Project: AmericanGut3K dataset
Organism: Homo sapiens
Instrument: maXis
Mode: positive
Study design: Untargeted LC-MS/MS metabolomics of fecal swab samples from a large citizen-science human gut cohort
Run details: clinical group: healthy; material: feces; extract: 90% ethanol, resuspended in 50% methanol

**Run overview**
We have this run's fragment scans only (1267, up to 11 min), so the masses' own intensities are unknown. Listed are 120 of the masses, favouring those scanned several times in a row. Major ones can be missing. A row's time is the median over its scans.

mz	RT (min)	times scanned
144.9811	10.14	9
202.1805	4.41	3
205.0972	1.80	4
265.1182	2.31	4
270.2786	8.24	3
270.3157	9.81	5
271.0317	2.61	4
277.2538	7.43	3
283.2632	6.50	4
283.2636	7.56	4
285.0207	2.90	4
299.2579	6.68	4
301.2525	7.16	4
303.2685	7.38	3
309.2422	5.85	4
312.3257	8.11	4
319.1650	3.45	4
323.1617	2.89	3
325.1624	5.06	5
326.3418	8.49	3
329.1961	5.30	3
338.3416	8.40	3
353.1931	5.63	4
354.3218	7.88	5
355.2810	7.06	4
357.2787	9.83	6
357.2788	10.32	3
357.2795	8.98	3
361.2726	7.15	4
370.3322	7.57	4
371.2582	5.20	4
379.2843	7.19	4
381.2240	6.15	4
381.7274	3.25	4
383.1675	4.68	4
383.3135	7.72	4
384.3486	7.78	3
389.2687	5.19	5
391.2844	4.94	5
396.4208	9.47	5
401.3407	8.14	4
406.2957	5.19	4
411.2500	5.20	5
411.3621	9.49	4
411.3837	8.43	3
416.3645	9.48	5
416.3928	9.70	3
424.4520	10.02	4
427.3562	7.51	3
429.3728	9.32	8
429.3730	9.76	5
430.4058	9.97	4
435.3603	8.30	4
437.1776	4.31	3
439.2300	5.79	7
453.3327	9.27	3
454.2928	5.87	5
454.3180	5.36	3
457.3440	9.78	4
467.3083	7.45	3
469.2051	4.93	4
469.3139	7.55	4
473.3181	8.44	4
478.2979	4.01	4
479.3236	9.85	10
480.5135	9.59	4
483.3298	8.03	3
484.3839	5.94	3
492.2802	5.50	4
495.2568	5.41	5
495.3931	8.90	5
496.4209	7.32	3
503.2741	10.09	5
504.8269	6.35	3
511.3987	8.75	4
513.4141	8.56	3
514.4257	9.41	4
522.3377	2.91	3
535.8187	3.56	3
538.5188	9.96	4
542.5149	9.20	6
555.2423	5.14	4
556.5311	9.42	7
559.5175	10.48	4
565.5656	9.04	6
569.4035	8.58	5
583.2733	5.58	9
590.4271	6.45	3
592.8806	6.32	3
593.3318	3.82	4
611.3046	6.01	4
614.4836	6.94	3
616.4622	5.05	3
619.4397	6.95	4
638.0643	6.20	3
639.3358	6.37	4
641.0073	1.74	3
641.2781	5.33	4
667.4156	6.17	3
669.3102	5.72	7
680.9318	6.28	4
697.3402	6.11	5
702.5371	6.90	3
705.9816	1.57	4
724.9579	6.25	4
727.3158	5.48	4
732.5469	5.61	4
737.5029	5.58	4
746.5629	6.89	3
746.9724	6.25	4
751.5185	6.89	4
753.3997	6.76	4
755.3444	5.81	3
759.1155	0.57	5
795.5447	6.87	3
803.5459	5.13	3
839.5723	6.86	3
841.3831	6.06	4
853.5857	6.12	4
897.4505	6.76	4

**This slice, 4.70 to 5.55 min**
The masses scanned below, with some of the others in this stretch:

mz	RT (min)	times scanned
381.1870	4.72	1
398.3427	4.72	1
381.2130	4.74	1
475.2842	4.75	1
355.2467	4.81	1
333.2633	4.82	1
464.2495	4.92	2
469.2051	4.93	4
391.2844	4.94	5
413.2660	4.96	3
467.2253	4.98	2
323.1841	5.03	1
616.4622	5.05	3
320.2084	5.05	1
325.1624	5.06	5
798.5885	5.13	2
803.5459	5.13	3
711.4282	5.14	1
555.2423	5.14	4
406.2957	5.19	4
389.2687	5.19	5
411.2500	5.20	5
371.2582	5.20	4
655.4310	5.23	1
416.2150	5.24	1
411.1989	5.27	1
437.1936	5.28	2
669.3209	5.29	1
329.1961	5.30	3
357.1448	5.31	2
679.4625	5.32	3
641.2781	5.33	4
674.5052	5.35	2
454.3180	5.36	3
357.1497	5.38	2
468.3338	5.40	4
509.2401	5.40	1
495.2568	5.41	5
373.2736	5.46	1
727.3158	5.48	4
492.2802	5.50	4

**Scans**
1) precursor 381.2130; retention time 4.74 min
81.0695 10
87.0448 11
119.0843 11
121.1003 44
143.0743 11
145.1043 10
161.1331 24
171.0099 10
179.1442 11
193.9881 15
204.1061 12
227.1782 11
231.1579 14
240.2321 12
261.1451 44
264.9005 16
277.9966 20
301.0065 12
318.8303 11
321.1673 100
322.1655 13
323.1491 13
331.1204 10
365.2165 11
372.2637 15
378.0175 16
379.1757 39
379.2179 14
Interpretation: Low-mass fragments fit 161.1331 C12H17+, 121.1003 C9H13+, 87.0448 C4H7O2+, 81.0695 C6H9+.

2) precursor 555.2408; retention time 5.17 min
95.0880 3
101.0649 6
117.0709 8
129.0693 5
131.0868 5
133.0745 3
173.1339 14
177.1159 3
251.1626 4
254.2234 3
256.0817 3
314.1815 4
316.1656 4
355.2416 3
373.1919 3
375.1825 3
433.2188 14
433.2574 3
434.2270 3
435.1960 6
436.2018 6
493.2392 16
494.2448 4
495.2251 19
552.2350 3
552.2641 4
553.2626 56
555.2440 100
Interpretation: Ion formula probably C25H40NaO12+. This ion alone may not settle the call.

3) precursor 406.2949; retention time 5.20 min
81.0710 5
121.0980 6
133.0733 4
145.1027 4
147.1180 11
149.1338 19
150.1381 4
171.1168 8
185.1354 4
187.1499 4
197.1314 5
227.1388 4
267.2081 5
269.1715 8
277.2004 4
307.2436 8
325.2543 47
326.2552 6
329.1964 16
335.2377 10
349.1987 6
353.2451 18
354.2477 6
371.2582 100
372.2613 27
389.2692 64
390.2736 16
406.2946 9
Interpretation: C24H40NO4+; most likely C24H36O4 as [M+NH4]+. No structure assigned. This scan alone may not settle the call.
Annotated peaks: 171.1168 C13H15+; 197.1314 C15H17+; 335.2377 C24H31O+; 353.2451 C24H33O2+ (2 H2O + NH3 lost); 371.2582 C24H35O3+ (H2O + NH3 lost); 389.2692 C24H37O4+ (NH3 lost); 406.2946 C24H40NO4+ (precursor)
Possible structures for C24H36O4 [M+NH4]+ (probability): 3,12-Diketocholanic acid, CC(CCC(=O)O)C1CCC2C3CCC4CC(=O)CCC4(C)C3CC(=O)C12C, p=29%; 3,7-Diketocholanic acid, CC(CCC(=O)O)C1CCC2C3C(=O)CC4CC(=O)CCC4(C)C3CCC12C, p=8%; 3,6-Diketocholanic acid, CC(CCC(=O)O)C1CCC2C3CC(=O)C4CC(=O)CCC4(C)C3CCC12C, p=6%; CC(CCC(=O)O)CC12CCCC1C1C(=O)CC3CC(=O)CCC3(C)C1CC2, p=3%; not listed, p=54%

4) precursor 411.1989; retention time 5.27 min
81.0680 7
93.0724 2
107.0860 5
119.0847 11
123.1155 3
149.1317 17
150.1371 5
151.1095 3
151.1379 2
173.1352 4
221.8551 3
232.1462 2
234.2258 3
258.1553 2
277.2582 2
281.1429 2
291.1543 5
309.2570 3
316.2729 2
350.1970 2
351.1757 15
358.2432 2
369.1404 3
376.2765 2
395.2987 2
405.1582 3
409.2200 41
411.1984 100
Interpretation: C19H32NaO8+; most likely C19H32O8 as [M+Na]+. No structure assigned.
Annotated peaks: 107.0860 C8H11+; 119.0847 C9H11+; 123.1155 C9H15+; 149.1317 C11H17+; 151.1095 C8H16NaO+; 291.1543 C15H24NaO4+ (C4H8O4 lost); 351.1757 C17H28NaO6+ (C2H4O2 lost); 411.1984 C19H32NaO8+ (precursor)

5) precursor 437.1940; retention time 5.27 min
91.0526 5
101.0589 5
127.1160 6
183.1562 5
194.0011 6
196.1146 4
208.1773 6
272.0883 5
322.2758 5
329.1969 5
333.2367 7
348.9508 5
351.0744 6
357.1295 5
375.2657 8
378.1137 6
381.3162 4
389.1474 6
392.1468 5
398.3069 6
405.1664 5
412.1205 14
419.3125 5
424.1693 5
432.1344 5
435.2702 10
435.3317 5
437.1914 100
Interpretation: Ion formula probably C24H30NaO6+. This scan alone may not settle the call.

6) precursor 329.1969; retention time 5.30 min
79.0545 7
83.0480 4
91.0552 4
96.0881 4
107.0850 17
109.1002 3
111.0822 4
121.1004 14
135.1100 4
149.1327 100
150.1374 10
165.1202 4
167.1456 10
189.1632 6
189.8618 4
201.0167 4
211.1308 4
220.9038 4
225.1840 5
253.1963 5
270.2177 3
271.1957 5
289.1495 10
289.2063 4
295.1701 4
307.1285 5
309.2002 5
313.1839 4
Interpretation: C17H29O6+; most likely C17H28O6 as [M+H]+. No structure assigned. This scan alone may not settle the call.
Annotated peaks: 79.0545 C6H7+; 107.0850 C8H11+; 121.1004 C9H13+; 149.1327 C11H17+ (C6H12O6 lost); 189.1632 C14H21+ (C3H8O6 lost); 225.1840 C14H25O2+ (C3H4O4 lost)

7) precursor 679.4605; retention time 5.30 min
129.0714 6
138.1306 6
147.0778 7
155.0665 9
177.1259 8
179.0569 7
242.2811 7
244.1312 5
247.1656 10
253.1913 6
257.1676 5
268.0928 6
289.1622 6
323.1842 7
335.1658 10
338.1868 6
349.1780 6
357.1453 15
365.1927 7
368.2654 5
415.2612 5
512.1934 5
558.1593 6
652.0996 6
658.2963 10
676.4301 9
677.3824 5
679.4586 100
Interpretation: Ion formula probably C33H68NaO12+. This ion alone may not settle the call.

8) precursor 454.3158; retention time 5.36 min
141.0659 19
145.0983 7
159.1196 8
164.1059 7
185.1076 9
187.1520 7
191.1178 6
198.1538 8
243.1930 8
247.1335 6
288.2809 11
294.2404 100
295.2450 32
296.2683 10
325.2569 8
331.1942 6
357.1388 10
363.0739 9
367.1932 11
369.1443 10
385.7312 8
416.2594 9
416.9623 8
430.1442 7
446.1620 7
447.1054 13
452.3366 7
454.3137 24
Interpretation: Ion formula probably C25H44NO6+.
Annotated peaks: 164.1059 C10H14NO+; 247.1335 C15H19O3+; 288.2809 C21H36+•; 294.2404 C18H32NO2+ (C7H12O4 lost); 454.3137 C25H44NO6+ (precursor)

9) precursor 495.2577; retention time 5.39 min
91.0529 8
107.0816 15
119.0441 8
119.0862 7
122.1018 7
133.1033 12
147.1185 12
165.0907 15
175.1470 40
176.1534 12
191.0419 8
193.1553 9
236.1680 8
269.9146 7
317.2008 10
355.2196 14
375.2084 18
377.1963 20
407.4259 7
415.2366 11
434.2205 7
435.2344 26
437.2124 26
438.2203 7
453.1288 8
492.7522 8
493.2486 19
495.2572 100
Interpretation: Ion formula probably C24H40NaO9+. This scan alone may not settle the call.

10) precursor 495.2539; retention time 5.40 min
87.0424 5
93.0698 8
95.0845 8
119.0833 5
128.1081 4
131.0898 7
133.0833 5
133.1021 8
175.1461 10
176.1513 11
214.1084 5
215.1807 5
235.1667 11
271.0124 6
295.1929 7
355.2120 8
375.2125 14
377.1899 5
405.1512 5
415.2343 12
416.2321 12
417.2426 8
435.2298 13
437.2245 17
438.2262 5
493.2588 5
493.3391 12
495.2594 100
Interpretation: Precursor loses C2H4O2 to 435.2298. Low-mass fragments fit 93.0698 C7H9+.

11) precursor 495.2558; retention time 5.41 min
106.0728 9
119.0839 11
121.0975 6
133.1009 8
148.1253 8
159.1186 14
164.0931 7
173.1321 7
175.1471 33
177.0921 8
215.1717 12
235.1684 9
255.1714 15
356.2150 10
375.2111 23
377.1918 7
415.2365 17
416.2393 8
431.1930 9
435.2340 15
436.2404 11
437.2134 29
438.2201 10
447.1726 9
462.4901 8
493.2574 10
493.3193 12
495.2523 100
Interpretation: Ion formula probably C24H40NaO9+. This scan alone may not settle the call.
Annotated peaks: 133.1009 C10H13+; 148.1253 C11H16+•; 173.1321 C13H17+; 175.1471 C13H19+; 235.1684 C15H23O2+; 255.1714 C16H24NaO+; 375.2111 C20H32NaO5+ (C4H8O4 lost); 377.1918 C19H30NaO6+ (C5H10O3 lost); 435.2340 C22H36NaO7+ (C2H4O2 lost); 436.2404 C22H37NaO7+•; 438.2201 C21H35NaO8+•; 495.2523 C24H40NaO9+ (precursor)

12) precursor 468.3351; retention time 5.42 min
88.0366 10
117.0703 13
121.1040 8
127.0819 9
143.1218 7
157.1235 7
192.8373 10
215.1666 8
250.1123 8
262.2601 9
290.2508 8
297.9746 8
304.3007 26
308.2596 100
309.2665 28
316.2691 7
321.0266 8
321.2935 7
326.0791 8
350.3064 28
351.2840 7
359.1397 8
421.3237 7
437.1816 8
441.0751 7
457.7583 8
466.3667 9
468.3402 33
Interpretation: Low-mass fragments fit 117.0703 C9H9+.

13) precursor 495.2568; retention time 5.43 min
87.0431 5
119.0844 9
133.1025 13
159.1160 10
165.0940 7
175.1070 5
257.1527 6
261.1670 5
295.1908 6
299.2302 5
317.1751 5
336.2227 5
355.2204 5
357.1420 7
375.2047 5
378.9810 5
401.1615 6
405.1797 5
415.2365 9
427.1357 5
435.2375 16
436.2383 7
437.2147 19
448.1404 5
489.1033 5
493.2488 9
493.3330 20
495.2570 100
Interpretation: Ion formula probably C24H40NaO9+. This scan alone may not settle the call.

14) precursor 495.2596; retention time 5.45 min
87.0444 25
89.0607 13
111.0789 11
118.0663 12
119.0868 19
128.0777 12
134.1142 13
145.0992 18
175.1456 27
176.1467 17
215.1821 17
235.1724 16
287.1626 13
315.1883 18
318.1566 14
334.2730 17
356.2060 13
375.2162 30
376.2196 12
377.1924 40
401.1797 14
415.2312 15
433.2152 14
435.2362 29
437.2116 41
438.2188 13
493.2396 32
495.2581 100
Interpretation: Ion formula probably C24H40NaO9+. This scan alone may not settle the call.

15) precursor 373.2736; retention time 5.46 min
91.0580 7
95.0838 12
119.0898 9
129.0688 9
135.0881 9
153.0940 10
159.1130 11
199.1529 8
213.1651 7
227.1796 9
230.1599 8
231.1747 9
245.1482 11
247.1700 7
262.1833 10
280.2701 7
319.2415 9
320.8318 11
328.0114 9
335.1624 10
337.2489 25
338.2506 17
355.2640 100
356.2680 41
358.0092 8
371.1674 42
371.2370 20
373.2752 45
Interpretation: Ion formula C24H37O3+; adduct and structure open.

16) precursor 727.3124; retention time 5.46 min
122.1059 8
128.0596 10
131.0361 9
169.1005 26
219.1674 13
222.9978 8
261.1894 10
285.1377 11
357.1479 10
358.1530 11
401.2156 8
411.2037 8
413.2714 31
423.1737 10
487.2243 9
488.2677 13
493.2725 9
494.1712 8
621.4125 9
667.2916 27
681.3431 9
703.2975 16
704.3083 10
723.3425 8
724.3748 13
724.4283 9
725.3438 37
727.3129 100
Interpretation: Ion formula probably C33H52NaO16+. This ion alone may not settle the call.

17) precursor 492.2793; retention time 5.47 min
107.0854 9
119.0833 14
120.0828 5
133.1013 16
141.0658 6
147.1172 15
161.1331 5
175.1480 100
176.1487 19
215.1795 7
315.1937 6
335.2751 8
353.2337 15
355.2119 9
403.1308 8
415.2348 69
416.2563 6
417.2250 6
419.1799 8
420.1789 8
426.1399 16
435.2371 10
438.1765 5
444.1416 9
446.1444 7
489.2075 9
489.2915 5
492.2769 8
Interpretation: C23H42NO10+; most likely C23H38O10 as [M+NH4]+. No structure assigned. This scan alone may not settle the call.
Annotated peaks: 107.0854 C8H11+; 133.1013 C10H13+; 147.1172 C11H15+; 161.1331 C12H17+; 175.1480 C13H19+; 215.1795 C16H23+; 315.1937 C20H27O3+; 353.2337 C20H33O5+ (C3H9NO5 lost); 355.2119 C19H31O6+ (C4H11NO4 lost); 492.2769 C23H42NO10+ (precursor)

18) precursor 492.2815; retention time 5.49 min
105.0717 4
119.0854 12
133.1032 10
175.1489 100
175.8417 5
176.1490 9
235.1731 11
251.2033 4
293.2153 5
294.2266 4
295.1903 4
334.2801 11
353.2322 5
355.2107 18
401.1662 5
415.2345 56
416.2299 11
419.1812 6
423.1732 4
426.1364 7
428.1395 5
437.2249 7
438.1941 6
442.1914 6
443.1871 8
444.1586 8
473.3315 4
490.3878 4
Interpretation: Ion formula C23H42NO10+; adduct and structure open. This scan alone may not settle the call.

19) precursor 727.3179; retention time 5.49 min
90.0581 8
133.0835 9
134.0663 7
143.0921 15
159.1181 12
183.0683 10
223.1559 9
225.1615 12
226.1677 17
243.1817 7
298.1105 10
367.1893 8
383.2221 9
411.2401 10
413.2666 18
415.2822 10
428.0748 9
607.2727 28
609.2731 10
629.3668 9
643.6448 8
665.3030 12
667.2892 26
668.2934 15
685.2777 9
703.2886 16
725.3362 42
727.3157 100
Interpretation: Low-mass fragments fit 143.0921 C5H11N4O+.

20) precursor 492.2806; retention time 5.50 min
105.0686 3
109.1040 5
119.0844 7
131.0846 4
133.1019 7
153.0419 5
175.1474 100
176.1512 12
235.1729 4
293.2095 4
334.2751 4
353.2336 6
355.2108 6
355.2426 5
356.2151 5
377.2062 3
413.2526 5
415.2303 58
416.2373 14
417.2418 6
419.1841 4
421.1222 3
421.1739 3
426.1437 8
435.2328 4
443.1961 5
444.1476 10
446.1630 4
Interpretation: C23H42NO10+; most likely C23H38O10 as [M+NH4]+. No structure assigned.
Annotated peaks: 119.0844 C9H11+; 131.0846 C10H11+; 133.1019 C10H13+; 175.1474 C13H19+; 293.2095 C18H29O3+ (C5H13NO7 lost); 334.2751 C21H36NO2+ (C2H6O8 lost); 353.2336 C20H33O5+ (C3H9NO5 lost); 355.2108 C19H31O6+ (C4H11NO4 lost); 413.2526 C22H37O7+ (CH5NO3 lost); 415.2303 C21H35O8+ (C2H7NO2 lost); 416.2373 C21H36O8+•
Possible structures for C23H38O10 [M+NH4]+ (probability): (4,6,7,9-tetraacetyloxy-5-propyldecan-2-yl) acetate, CCCC(C(CC(C)OC(C)=O)OC(C)=O)C(OC(C)=O)C(CC(C)OC(C)=O)OC(C)=O, p=9%; CCCC(CC(CC(CC(CC(C)OC(C)=O)OC(C)=O)OC(C)=O)OC(C)=O)OC(C)=O (in silico), p=5%; not listed, p=86%

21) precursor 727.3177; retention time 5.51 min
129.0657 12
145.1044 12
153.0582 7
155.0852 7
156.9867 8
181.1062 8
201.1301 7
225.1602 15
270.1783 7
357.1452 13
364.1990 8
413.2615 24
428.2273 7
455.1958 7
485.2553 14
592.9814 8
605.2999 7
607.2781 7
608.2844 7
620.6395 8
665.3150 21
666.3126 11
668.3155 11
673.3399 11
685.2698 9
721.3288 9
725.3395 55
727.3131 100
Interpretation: Ion formula probably C33H52NaO16+. This ion alone may not settle the call.

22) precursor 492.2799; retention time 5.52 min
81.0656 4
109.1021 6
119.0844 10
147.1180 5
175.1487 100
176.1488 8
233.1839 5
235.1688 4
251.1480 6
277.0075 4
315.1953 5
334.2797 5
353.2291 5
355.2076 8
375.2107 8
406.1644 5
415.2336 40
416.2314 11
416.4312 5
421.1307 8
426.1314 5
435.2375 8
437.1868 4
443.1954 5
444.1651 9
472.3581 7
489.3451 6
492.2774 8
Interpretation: C23H42NO10+; most likely C23H38O10 as [M+NH4]+. No structure assigned. This scan alone may not settle the call.
Annotated peaks: 119.0844 C9H11+; 175.1487 C13H19+; 235.1688 C15H23O2+; 251.1480 C11H23O6+; 315.1953 C20H27O3+; 415.2336 C21H35O8+ (C2H7NO2 lost); 492.2774 C23H42NO10+ (precursor)

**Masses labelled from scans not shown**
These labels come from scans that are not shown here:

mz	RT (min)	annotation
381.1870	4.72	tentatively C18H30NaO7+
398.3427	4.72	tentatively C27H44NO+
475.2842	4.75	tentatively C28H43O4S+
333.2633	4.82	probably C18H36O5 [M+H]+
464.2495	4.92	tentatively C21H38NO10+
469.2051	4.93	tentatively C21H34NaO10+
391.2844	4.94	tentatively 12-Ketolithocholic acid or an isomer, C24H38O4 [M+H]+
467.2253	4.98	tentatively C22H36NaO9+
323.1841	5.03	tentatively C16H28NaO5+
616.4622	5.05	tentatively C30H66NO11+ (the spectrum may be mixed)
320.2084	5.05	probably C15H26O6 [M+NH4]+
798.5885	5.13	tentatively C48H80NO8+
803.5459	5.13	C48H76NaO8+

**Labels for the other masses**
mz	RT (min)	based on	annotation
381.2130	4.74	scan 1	not assigned
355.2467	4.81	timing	probably [M+Na]+ of the molecule that gives 333.2633 (C18H36O5)
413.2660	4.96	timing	probably [M+Na]+ of the molecule that gives 391.2844 (tentatively 12-Ketolithocholic acid or an isomer)
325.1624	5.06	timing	probably [M+Na]+ of the molecule that gives 320.2084 (C15H26O6)
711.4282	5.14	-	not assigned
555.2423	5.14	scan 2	tentatively C25H40NaO12+
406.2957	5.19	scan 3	probably C24H36O4 [M+NH4]+
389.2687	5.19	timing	probably [M+H]+ of the molecule that gives 406.2957 (C24H36O4)
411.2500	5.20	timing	probably [M+Na]+ of the molecule that gives 406.2957 (C24H36O4)
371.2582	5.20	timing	probably [M+H-H2O]+ of the molecule that gives 406.2957 (C24H36O4)
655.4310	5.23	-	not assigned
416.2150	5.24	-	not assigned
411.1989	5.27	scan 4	probably C19H32O8 [M+Na]+
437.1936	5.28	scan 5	tentatively C24H30NaO6+
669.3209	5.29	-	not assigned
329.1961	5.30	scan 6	probably C17H28O6 [M+H]+
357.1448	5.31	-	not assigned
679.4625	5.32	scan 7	tentatively C33H68NaO12+
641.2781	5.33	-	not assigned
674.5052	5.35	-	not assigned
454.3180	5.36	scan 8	tentatively C25H44NO6+
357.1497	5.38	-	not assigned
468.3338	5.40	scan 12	not assigned
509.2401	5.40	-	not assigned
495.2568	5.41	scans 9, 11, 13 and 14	tentatively C24H40NaO9+
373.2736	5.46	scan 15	probably C24H37O3+
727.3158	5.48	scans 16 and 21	tentatively C33H52NaO16+
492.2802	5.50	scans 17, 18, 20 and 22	probably C23H38O10 [M+NH4]+

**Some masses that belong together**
- At 4.82 min, 2 masses probably come from one molecule, C18H36O5: 333.2633 [M+H]+ and 355.2467 [M+Na]+.
- At 4.94 min, 2 masses probably come from one molecule, tentatively 12-Ketolithocholic acid or an isomer (C24H38O4): 391.2844 [M+H]+ and 413.2660 [M+Na]+.
- At 5.05 min, 2 masses probably come from one molecule, C15H26O6: 320.2084 [M+NH4]+ and 325.1624 [M+Na]+.
- At 5.19 min, 4 masses probably come from one molecule, C24H36O4: 406.2957 [M+NH4]+, 389.2687 [M+H]+, 411.2500 [M+Na]+ and 371.2582 [M+H-H2O]+.